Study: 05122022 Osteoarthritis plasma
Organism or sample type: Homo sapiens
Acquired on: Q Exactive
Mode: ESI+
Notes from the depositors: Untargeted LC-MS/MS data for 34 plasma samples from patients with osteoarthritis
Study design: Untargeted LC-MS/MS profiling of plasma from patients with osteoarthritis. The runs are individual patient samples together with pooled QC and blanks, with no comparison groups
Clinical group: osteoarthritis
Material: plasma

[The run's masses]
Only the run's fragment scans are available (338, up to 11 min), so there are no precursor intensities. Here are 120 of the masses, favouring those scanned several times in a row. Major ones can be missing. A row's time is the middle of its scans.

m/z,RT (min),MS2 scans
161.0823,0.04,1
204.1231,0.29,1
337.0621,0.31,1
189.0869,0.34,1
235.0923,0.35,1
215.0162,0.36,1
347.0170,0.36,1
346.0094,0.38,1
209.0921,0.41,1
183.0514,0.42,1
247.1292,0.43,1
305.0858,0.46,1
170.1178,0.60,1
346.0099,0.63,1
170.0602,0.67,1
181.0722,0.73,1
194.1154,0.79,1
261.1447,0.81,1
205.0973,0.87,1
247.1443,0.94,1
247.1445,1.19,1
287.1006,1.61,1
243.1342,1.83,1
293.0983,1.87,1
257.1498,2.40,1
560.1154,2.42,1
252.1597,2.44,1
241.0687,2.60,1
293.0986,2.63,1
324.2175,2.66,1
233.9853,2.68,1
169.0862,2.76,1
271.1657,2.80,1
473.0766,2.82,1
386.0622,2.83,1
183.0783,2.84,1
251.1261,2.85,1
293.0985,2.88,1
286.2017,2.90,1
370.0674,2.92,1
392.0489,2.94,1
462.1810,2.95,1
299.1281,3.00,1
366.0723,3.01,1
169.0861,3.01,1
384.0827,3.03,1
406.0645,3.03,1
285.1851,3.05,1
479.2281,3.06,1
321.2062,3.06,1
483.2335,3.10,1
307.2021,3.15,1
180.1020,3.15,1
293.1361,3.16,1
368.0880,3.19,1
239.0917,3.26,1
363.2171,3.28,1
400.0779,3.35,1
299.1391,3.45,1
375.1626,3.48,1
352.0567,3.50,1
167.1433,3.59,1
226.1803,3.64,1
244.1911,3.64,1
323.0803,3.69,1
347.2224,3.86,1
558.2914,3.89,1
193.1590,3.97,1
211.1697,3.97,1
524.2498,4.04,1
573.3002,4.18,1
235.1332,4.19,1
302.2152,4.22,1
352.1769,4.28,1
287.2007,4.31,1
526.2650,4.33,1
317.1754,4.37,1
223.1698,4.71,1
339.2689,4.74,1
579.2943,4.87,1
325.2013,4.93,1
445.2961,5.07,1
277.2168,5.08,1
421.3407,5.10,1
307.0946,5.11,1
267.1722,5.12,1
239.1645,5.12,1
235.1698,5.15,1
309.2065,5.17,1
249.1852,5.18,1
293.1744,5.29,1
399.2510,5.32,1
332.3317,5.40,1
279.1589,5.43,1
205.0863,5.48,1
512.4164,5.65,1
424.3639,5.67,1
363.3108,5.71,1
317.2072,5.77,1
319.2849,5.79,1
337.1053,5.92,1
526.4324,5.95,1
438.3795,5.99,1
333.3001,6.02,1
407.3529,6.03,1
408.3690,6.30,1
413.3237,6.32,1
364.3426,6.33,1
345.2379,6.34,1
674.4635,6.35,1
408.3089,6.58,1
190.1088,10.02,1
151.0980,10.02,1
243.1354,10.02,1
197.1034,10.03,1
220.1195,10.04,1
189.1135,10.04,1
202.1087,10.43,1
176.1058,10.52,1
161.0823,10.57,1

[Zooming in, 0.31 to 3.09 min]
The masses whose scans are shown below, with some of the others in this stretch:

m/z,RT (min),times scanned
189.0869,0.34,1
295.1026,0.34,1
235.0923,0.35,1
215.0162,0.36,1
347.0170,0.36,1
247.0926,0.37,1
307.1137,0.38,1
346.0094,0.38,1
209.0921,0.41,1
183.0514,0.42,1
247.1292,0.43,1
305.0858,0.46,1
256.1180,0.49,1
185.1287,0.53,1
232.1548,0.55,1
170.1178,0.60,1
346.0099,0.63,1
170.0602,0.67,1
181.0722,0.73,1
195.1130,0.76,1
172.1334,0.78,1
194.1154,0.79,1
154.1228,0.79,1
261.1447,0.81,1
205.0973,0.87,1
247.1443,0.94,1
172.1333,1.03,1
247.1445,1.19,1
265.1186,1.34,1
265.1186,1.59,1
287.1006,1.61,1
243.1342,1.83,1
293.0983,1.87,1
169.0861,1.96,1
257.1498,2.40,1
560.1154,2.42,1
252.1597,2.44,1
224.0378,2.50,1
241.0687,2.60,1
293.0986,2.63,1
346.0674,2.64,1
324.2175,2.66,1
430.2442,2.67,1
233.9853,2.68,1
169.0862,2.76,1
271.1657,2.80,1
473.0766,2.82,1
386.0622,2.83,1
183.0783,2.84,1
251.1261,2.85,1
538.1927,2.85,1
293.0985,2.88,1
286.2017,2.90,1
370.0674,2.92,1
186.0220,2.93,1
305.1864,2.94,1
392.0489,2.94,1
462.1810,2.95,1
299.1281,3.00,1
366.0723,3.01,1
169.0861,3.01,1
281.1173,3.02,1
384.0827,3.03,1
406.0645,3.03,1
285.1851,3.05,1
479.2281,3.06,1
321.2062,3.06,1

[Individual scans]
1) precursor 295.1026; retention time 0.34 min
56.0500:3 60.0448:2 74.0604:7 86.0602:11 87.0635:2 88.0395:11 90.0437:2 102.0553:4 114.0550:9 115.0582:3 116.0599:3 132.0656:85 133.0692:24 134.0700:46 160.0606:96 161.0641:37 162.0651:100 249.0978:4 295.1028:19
Fragments with one fitting formula: 160.0606 C6H10NO4+, 132.0656 C5H10NO3+, 114.0550 C5H8NO2+, 88.0395 C3H6NO2+, 86.0602 C4H8NO+, 74.0604 C3H8NO+.

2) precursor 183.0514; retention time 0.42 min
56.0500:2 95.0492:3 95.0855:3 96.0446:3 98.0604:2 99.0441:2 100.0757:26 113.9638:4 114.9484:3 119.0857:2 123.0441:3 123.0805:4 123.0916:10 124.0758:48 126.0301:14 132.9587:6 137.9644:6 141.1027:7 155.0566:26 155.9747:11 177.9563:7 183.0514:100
Tentative composition C6H7N4O3+. The call may need more than this one scan.

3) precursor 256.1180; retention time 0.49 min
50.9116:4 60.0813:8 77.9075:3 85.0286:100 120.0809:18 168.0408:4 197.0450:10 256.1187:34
[M+H]+ of C12H17NO5; best candidate, uncertain: 2-furoylcarnitine, C[N+](C)(C)CC(CC(=O)[O-])OC(=O)c1ccco1. (p = 0.64).
Assigned peaks:
  60.0813 = C3H10N+
  85.0286 = C4H5O2+
  120.0809 = C8H10N+
  197.0450 = C9H9O5+ loss of C3H9N
  256.1187 = C12H18NO5+ precursor
Possible structures for C12H17NO5 [M+H]+ (probability):
  64% 2-furoylcarnitine, C[N+](C)(C)CC(CC(=O)[O-])OC(=O)c1ccco1
  36% other

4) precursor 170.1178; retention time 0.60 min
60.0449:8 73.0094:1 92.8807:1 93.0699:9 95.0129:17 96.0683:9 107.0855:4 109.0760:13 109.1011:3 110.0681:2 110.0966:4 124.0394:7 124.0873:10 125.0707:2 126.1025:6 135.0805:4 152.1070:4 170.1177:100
Tentative composition C9H16NO2+.

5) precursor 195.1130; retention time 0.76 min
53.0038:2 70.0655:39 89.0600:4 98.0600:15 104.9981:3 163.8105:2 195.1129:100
Tentatively O=C1C2CCCN2C(=O)C2CCCN12 or a related isomer (C10H14N2O2, [M+H]+). (p = 0.61). Likely class: Carboxylic acids and derivatives.
Assigned peaks:
  70.0655 = C4H8N+
  98.0600 = C5H8NO+ loss of C5H7NO
  195.1129 = C10H15N2O2+ precursor

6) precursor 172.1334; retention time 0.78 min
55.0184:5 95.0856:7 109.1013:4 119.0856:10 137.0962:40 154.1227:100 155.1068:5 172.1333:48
[M+H]+, C9H17NO2, NCC1(CC(=O)O)CCCCC1, gabapentin [level 2]. Belongs to Organic acids and derivatives > Carboxylic acids and derivatives.
Assigned peaks:
  55.0184 = C3H3O+
  95.0856 = C7H11+ loss of C2H7NO2
  109.1013 = C8H13+ loss of CH5NO2
  119.0856 = C9H11+ loss of 2 H2O + NH3
  137.0962 = C9H13O+ loss of H2O + NH3
  154.1227 = C9H16NO+ loss of H2O
  155.1068 = C9H15O2+ loss of NH3
  172.1333 = C9H18NO2+ precursor

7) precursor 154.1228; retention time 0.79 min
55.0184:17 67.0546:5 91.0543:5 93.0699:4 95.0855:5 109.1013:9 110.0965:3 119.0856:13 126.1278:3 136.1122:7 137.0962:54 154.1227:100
Appears at about the same time as scan 6, and the two masses fit one molecule, C9H17NO2, as [M+H]+ there and [M+H-H2O]+ here. So this ion is probably C9H16NO+.
Assigned peaks:
  55.0184 = C3H3O+ loss of C6H13N
  67.0546 = C5H7+ loss of C4H9NO
  91.0543 = C7H7+
  93.0699 = C7H9+ loss of C2H7NO
  95.0855 = C7H11+ loss of C2H5NO
  109.1013 = C8H13+ loss of CH3NO
  110.0965 = C7H12N+ loss of C2H4O
  119.0856 = C9H11+ loss of H2O + NH3
  126.1278 = C8H16N+ loss of CO
  136.1122 = C9H14N+ loss of H2O
  137.0962 = C9H13O+ loss of NH3
  154.1227 = C9H16NO+ precursor

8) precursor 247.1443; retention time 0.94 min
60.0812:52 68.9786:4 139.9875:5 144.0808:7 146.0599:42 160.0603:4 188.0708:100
Composition C14H19N2O2+; not identified further. (p = 1.00). Likely class: Carboxylic acids and derivatives.
Assigned peaks:
  60.0812 = C3H10N+
  144.0808 = C10H10N+
  146.0599 = C9H8NO+
  188.0708 = C11H10NO2+ loss of C3H9N

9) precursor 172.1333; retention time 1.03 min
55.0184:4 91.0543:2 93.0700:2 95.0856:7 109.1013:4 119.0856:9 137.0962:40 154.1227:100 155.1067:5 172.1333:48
[M+H]+ of gabapentin (C9H17NO2); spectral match. NCC1(CC(=O)O)CCCCC1. (Organic acids and derivatives > Carboxylic acids and derivatives).
Assigned peaks:
  55.0184 = C3H3O+
  91.0543 = C7H7+
  93.0700 = C7H9+
  95.0856 = C7H11+ loss of C2H7NO2
  109.1013 = C8H13+ loss of CH5NO2
  119.0856 = C9H11+ loss of 2 H2O + NH3
  137.0962 = C9H13O+ loss of H2O + NH3
  154.1227 = C9H16NO+ loss of H2O
  155.1067 = C9H15O2+ loss of NH3
  172.1333 = C9H18NO2+ precursor

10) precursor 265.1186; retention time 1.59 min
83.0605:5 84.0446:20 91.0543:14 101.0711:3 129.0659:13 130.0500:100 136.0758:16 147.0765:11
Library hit: Phenylacetylglutamine; C13H16N2O4; [M+H]+; N=C(O)CCC(N=C(O)Cc1ccccc1)C(=O)O. A positional isomer or stereoisomer could give the same spectrum. Class: Carboxylic acids and derivatives.
Assigned peaks:
  83.0605 = C4H7N2+
  84.0446 = C4H6NO+
  91.0543 = C7H7+ benzyl/tropylium
  101.0711 = C4H9N2O+
  129.0659 = C5H9N2O2+
  130.0500 = C5H8NO3+ (piece *C(CCC(=N)O)C(=O)O)
  136.0758 = C8H10NO+ (piece *N=C(O)Cc1ccccc1)
  147.0765 = C5H11N2O3+

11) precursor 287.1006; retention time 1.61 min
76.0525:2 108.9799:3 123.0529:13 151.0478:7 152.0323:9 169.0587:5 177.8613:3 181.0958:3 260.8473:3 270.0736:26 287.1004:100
Elutes with scan 10, and the two masses fit one molecule, C13H16N2O4, as [M+H]+ there and [M+Na]+ here. Putatively Phenylacetylglutamine (C13H16N2O4, [M+Na]+): N=C(O)CCC(N=C(O)Cc1ccccc1)C(=O)O. Compound class: Organic acids and derivatives / Carboxylic acids and derivatives.
Assigned peaks:
  123.0529 = C4H8N2NaO+
  151.0478 = C5H8N2NaO2+
  152.0323 = C5H7NNaO3+
  169.0587 = C5H10N2NaO3+
  270.0736 = C13H13NNaO4+ loss of NH3
  287.1004 = C13H16N2NaO4+ precursor

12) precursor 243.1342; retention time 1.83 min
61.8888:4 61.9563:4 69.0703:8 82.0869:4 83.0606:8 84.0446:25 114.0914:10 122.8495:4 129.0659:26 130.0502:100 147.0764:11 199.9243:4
Ion C11H19N2O4+, likely [M+H]+ of C11H18N2O4; structure open. (p = 0.73). Likely class: Carboxylic acids and derivatives.
Assigned peaks:
  69.0703 = C5H9+
  83.0606 = C4H7N2+
  84.0446 = C4H6NO+
  114.0914 = C6H12NO+
  129.0659 = C5H9N2O2+
  130.0502 = C5H8NO3+
  147.0764 = C5H11N2O3+ loss of C6H8O

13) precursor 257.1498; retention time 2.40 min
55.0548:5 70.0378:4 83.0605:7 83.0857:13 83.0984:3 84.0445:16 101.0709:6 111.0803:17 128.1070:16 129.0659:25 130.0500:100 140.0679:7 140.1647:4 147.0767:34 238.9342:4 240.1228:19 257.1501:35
Ion C12H21N2O4+, likely [M+H]+ of C12H20N2O4; structure open. (p = 0.74). Likely class: Carboxylic acids and derivatives.
Assigned peaks:
  55.0548 = C4H7+
  83.0605 = C4H7N2+
  83.0857 = C6H11+
  84.0445 = C4H6NO+
  101.0709 = C4H9N2O+
  111.0803 = C7H11O+
  128.1070 = C7H14NO+
  129.0659 = C5H9N2O2+
  130.0500 = C5H8NO3+
  147.0767 = C5H11N2O3+
  240.1228 = C12H18NO4+ loss of NH3
  257.1501 = C12H21N2O4+ precursor
Possible structures for C12H20N2O4 [M+H]+ (probability):
  17% N(2)-[(2E)-3-methylhex-2-enoyl]-glutamine, CCCC(C)=CC(=O)NC(CCC(N)=O)C(=O)O
  6% 5-amino-2-(hept-2-enoylamino)-5-oxopentanoic acid, CCCCC=CC(=O)NC(CCC(N)=O)C(=O)O (in silico)
  77% other

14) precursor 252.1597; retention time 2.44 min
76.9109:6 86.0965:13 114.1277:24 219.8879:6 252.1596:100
Ion C14H22NO3+, likely [M+H]+ of C14H21NO3; structure open. (p = 0.90).
Assigned peaks:
  86.0965 = C5H12N+
  114.1277 = C7H16N+
  252.1596 = C14H22NO3+ precursor

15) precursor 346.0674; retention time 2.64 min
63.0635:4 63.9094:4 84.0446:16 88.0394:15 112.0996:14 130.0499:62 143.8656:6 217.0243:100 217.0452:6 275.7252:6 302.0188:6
Best formula C15H11N3O7 as [M+H]+; not identified further.
Assigned peaks:
  84.0446 = C4H6NO+
  88.0394 = C3H6NO2+

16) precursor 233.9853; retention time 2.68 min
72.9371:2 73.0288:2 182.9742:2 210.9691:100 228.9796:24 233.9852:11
Likely inorganic or metal-containing ion. (p = 0.80)

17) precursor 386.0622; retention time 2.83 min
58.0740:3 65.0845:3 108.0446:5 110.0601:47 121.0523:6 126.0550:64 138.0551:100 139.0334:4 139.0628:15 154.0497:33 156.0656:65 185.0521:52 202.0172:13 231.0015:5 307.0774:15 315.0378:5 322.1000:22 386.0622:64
Ion C15H14F2N3O5S+, likely [M+H]+ of C15H13F2N3O5S; structure open. (p = 0.95). Likely class: Benzimidazoles.
Assigned peaks:
  108.0446 = C6H6NO+
  110.0601 = C6H8NO+
  126.0550 = C6H8NO2+
  138.0551 = C7H8NO2+
  139.0628 = C7H9NO2+•
  307.0774 = C14H11F2N3O3+•
  322.1000 = C15H14F2N3O3+ loss of O2S
  386.0622 = C15H14F2N3O5S+ precursor
Possible structures for C15H13F2N3O5S [M+H]+ (probability):
  18% COc1c(CS(=O)(=O)c2nc3ccc(OC(F)F)cc3[nH]2)[nH]ccc1=O (in silico)
  82% other

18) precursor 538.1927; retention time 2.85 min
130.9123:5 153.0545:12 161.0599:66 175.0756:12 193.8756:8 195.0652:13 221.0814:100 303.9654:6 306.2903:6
Tentative composition C25H32NO12+. (p = 0.58).
Assigned peaks:
  153.0545 = C8H9O3+
  161.0599 = C10H9O2+
  175.0756 = C11H11O2+
  195.0652 = C10H11O4+
  221.0814 = C12H13O4+

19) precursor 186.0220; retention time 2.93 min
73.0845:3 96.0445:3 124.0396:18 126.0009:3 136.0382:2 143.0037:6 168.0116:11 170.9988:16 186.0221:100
Composition C7H8NO3S+; not identified further. (p = 0.99).
Assigned peaks:
  96.0445 = C5H6NO+ loss of C2H2O2S
  124.0396 = C6H6NO2+ loss of CH2OS
  126.0009 = C5H4NOS+ loss of C2H4O2
  143.0037 = C5H5NO2S+•
  168.0116 = C7H6NO2S+ loss of H2O
  170.9988 = C6H5NO3S+•
  186.0221 = C7H8NO3S+ precursor

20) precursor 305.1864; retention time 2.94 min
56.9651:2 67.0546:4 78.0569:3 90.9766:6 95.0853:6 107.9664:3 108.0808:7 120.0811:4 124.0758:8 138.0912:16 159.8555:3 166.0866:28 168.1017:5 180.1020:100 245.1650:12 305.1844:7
Composition C17H25N2O3+; not identified further. (p = 0.98).
Assigned peaks:
  95.0853 = C7H11+
  108.0808 = C7H10N+
  124.0758 = C7H10NO+
  138.0912 = C8H12NO+
  166.0866 = C9H12NO2+
  168.1017 = C9H14NO2+
  180.1020 = C10H14NO2+
  245.1650 = C15H21N2O+ loss of C2H4O2
  305.1844 = C17H25N2O3+ precursor

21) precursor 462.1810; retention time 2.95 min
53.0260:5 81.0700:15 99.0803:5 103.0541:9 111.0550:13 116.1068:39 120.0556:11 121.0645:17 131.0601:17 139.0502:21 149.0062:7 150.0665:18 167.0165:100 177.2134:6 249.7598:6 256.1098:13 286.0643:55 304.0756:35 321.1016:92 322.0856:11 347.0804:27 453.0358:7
Ion C21H28N5O5S+, likely [M+H]+ of C21H27N5O5S; structure open. (p = 0.96). Likely class: Benzene and substituted derivatives.
Assigned peaks:
  81.0700 = C6H9+
  99.0803 = C6H11O+
  103.0541 = C8H7+
  111.0550 = C5H7N2O+
  116.1068 = C6H14NO+
  120.0556 = C6H6N3+
  121.0645 = C8H9O+
  131.0601 = C8H7N2+
  139.0502 = C6H7N2O2+
  149.0062 = C8H5OS+
  150.0665 = C7H8N3O+
  167.0165 = C8H7O2S+
  286.0643 = C14H12N3O2S+
  304.0756 = C14H14N3O3S+
  321.1016 = C14H17N4O3S+
  322.0856 = C14H16N3O4S+
  347.0804 = C15H15N4O4S+
Possible structures for C21H27N5O5S [M+H]+ (probability):
  48% 4-trans-Hydroxyglipizide, Cc1cnc(C(=O)NCCc2ccc(S(=O)(=O)NC(=O)NC3CCC(O)CC3)cc2)cn1
  16% 3-cis-Hydroxyglipizide, Cc1cnc(C(=O)NCCc2ccc(S(=O)(=O)NC(=O)NC3CCCC(O)C3)cc2)cn1
  36% other

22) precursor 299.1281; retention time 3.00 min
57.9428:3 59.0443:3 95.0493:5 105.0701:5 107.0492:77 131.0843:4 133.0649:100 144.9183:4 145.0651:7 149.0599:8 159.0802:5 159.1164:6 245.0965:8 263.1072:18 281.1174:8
Putatively Enterolactone (C18H18O4, [M+H]+): C1OC(=O)C(Cc2cccc(O)c2)C1Cc1cccc(O)c1 No standard was run, so an isomer is possible. Compound class: Lignans, neolignans and related compounds > Furanoid lignans.
Assigned peaks:
  105.0701 = C8H9+
  107.0492 = C7H7O+ (piece *Cc1cccc(O)c1)
  133.0649 = C9H9O+
  145.0651 = C10H9O+
  149.0599 = C9H9O2+
  159.0802 = C11H11O+
  245.0965 = C18H13O+ loss of 3 H2O
  263.1072 = C18H15O2+ loss of 2 H2O
  281.1174 = C18H17O3+ loss of H2O

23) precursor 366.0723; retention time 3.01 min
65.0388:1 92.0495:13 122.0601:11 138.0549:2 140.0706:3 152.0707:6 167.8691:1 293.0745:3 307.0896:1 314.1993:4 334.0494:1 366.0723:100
Composition C16H14F2N3O3S+; not identified further. (p = 1.00). Likely class: Benzimidazoles.
Assigned peaks:
  92.0495 = C6H6N+
  122.0601 = C7H8NO+
  138.0549 = C7H8NO2+
  140.0706 = C7H10NO2+
  152.0707 = C8H10NO2+
  307.0896 = C15H13F2N2O3+ loss of CHNS
  366.0723 = C16H14F2N3O3S+ precursor

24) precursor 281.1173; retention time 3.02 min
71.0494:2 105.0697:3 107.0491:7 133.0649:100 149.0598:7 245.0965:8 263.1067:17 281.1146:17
Elutes with scan 22, and the two masses fit one molecule, C18H18O4, as [M+H]+ there and [M+H-H2O]+ here. So this ion is probably C18H17O3+.
Assigned peaks:
  107.0491 = C7H7O+
  133.0649 = C9H9O+
  149.0598 = C9H9O2+
  245.0965 = C18H13O+ loss of 2 H2O
  263.1067 = C18H15O2+ loss of H2O
  281.1146 = C18H17O3+ precursor

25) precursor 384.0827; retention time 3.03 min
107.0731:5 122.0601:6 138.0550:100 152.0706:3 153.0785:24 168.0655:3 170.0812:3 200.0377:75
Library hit: Pantoprazole; C16H15F2N3O4S; [M+H]+; COc1ccnc(CS(=O)c2nc3ccc(OC(F)F)cc3[nH]2)c1OC. Belongs to Benzimidazoles.
Assigned peaks:
  122.0601 = C7H8NO+
  138.0550 = C7H8NO2+ (piece *c1nccc(OC)c1OC)
  152.0706 = C8H10NO2+ (piece *Cc1nccc(OC)c1OC)
  153.0785 = C8H11NO2+•
  200.0377 = C8H10NO3S+ (piece *S(=O)Cc1nccc(OC)c1OC)

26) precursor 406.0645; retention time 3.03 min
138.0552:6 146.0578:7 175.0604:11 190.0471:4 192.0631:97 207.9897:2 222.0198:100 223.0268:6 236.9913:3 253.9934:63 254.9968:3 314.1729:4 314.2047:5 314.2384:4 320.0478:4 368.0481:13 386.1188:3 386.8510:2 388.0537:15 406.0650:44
Appears at about the same time as scan 25, and together they fit one molecule, C16H15F2N3O4S, as [M+H]+ there and [M+Na]+ here. Putatively Pantoprazole (C16H15F2N3O4S, [M+Na]+): COc1ccnc(CS(=O)c2nc3ccc(OC(F)F)cc3[nH]2)c1OC. Class: Organoheterocyclic compounds / Benzimidazoles.
Assigned peaks:
  146.0578 = C7H9NNaO+
  175.0604 = C8H10NNaO2+•
  253.9934 = C8H5F2N2NaO2S+•
  388.0537 = C16H13F2N3NaO3S+ loss of H2O
  406.0650 = C16H15F2N3NaO4S+ precursor

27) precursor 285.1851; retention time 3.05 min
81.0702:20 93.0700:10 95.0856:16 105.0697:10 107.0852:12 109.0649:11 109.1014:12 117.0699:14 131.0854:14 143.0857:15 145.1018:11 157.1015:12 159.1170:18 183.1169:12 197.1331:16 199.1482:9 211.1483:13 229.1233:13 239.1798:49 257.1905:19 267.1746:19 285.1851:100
Composition C19H25O2+; not identified further. (p = 1.00).
Assigned peaks:
  81.0702 = C6H9+
  93.0700 = C7H9+
  95.0856 = C7H11+
  105.0697 = C8H9+
  107.0852 = C8H11+
  109.0649 = C7H9O+
  109.1014 = C8H13+
  117.0699 = C9H9+
  131.0854 = C10H11+
  143.0857 = C11H11+
  145.1018 = C11H13+
  157.1015 = C12H13+
  159.1170 = C12H15+
  183.1169 = C14H15+
  197.1331 = C15H17+ loss of C4H8O2
  199.1482 = C15H19+ loss of C4H6O2
  211.1483 = C16H19+ loss of C3H6O2
  229.1233 = C15H17O2+ loss of C4H8
  239.1798 = C18H23+ loss of CH2O2
  257.1905 = C18H25O+ loss of CO
  267.1746 = C19H23O+ loss of H2O
  285.1851 = C19H25O2+ precursor

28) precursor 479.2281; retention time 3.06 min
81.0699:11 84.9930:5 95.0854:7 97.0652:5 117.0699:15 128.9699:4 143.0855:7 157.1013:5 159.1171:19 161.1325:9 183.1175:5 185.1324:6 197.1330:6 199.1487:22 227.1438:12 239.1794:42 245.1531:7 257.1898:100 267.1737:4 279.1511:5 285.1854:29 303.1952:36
Tentative composition C25H35O9+. (p = 0.66).
Assigned peaks:
  81.0699 = C6H9+
  84.9930 = C3HO3+
  95.0854 = C7H11+
  97.0652 = C6H9O+
  117.0699 = C9H9+
  143.0855 = C11H11+
  157.1013 = C12H13+
  159.1171 = C12H15+
  161.1325 = C12H17+
  183.1175 = C14H15+
  185.1324 = C14H17+
  197.1330 = C15H17+
  199.1487 = C15H19+
  227.1438 = C16H19O+
  239.1794 = C18H23+
  245.1531 = C16H21O2+
  257.1898 = C18H25O+
  267.1737 = C19H23O+
  285.1854 = C19H25O2+
  303.1952 = C19H27O3+

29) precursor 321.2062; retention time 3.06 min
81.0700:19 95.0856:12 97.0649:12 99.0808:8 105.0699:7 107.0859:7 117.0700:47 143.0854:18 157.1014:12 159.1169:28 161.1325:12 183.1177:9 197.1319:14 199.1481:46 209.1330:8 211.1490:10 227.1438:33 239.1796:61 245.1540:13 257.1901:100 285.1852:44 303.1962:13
Ion C19H29O4+, likely [M+H]+ of C19H28O4; structure open. (p = 0.91).
Assigned peaks:
  81.0700 = C6H9+
  95.0856 = C7H11+
  97.0649 = C6H9O+
  99.0808 = C6H11O+
  105.0699 = C8H9+
  107.0859 = C8H11+
  117.0700 = C9H9+
  143.0854 = C11H11+
  157.1014 = C12H13+
  159.1169 = C12H15+
  161.1325 = C12H17+
  199.1481 = C15H19+
  209.1330 = C16H17+
  211.1490 = C16H19+
  227.1438 = C16H19O+
  239.1796 = C18H23+
  245.1540 = C16H21O2+ loss of C3H8O2
  257.1901 = C18H25O+ loss of CH2O2 + H2O
  285.1852 = C19H25O2+ loss of 2 H2O
  303.1962 = C19H27O3+ loss of H2O

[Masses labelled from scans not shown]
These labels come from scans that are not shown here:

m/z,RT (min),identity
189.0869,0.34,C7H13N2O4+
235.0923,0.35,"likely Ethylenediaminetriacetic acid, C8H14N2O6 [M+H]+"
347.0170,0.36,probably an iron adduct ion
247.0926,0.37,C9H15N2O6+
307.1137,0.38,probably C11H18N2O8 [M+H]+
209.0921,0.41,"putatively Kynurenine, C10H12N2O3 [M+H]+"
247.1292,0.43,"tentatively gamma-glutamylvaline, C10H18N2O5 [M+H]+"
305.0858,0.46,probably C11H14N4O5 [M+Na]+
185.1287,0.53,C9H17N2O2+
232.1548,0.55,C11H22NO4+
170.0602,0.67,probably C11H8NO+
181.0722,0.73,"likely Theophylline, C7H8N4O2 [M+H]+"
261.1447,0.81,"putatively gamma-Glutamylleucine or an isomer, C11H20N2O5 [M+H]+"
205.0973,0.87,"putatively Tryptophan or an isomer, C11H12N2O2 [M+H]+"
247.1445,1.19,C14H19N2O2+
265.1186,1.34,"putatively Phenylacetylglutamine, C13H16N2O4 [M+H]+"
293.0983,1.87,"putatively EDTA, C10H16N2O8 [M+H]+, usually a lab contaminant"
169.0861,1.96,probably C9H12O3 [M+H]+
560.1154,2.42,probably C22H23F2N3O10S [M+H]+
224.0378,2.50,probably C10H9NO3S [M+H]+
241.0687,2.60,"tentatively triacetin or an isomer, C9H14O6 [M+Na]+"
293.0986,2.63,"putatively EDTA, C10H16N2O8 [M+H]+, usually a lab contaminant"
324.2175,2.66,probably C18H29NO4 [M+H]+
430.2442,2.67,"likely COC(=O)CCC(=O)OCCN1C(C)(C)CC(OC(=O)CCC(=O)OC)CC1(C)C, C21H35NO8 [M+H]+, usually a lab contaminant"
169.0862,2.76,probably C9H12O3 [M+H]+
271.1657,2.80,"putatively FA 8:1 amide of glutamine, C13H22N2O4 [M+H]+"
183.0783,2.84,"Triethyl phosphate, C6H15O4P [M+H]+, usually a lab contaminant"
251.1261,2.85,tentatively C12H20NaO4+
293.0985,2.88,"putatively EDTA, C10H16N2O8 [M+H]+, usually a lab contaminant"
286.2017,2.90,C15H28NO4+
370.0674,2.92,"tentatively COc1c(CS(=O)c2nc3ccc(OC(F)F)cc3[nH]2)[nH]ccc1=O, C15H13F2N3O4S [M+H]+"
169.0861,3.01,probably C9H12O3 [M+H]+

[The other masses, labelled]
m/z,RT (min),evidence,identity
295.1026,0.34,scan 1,unknown
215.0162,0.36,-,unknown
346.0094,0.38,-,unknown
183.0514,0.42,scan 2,tentatively C6H7N4O3+
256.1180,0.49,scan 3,"tentatively 2-furoylcarnitine, C12H17NO5 [M+H]+"
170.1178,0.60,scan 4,tentatively C9H16NO2+
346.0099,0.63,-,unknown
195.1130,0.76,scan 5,"tentatively O=C1C2CCCN2C(=O)C2CCCN12 or an isomer, C10H14N2O2 [M+H]+"
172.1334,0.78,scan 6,"putatively gabapentin, C9H17NO2 [M+H]+"
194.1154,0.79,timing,probably [M+Na]+ of the molecule that gives 172.1334 (putatively gabapentin)
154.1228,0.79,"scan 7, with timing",probably [M+H-H2O]+ of the molecule that gives 172.1334 (putatively gabapentin)
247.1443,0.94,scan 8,C14H19N2O2+
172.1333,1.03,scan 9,"putatively gabapentin, C9H17NO2 [M+H]+"
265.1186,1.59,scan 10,"putatively Phenylacetylglutamine, C13H16N2O4 [M+H]+"
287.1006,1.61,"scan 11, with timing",probably [M+Na]+ of the molecule that gives 265.1186 (putatively Phenylacetylglutamine)
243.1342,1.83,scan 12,probably C11H18N2O4 [M+H]+
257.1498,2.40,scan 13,probably C12H20N2O4 [M+H]+
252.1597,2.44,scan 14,probably C14H21NO3 [M+H]+
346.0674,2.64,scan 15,probably C15H11N3O7 [M+H]+
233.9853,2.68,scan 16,probably an inorganic or metal-containing ion
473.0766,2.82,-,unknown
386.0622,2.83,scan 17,probably C15H13F2N3O5S [M+H]+
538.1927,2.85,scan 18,tentatively C25H32NO12+
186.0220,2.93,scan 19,C7H8NO3S+
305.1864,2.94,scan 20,C17H25N2O3+
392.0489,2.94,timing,probably [M+Na]+ of the molecule that gives 370.0674 (C15H13F2N3O4S)
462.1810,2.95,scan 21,probably C21H27N5O5S [M+H]+
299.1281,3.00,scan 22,"putatively Enterolactone, C18H18O4 [M+H]+"
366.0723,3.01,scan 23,C16H14F2N3O3S+
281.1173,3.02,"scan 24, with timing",probably [M+H-H2O]+ of the molecule that gives 299.1281 (putatively Enterolactone)
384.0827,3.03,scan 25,"putatively Pantoprazole, C16H15F2N3O4S [M+H]+"
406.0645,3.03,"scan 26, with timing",probably [M+Na]+ of the molecule that gives 384.0827 (putatively Pantoprazole)
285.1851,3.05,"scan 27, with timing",probably [M+H-2H2O]+ of the molecule that gives 321.2062 (C19H28O4)
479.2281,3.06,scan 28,tentatively C25H35O9+
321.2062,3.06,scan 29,probably C19H28O4 [M+H]+

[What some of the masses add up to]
- At 0.78 min, 3 masses probably come from one molecule, putatively gabapentin (C9H17NO2): 172.1334 [M+H]+, 194.1154 [M+Na]+ and 154.1228 [M+H-H2O]+.
- At 1.59 min, 2 masses probably come from one molecule, putatively Phenylacetylglutamine (C13H16N2O4): 265.1186 [M+H]+ and 287.1006 [M+Na]+.
- At 2.92 min, 2 masses probably come from one molecule, tentatively COc1c(CS(=O)c2nc3ccc(OC(F)F)cc3[nH]2)[nH]ccc1=O (C15H13F2N3O4S): 370.0674 [M+H]+ and 392.0489 [M+Na]+.
- At 3.00 min, 2 masses probably come from one molecule, putatively Enterolactone (C18H18O4): 299.1281 [M+H]+ and 281.1173 [M+H-H2O]+.
- At 3.03 min, 2 masses probably come from one molecule, putatively Pantoprazole (C16H15F2N3O4S): 384.0827 [M+H]+ and 406.0645 [M+Na]+.
- At 3.06 min, 2 masses probably come from one molecule, C19H28O4: 321.2062 [M+H]+ and 285.1851 [M+H-2H2O]+.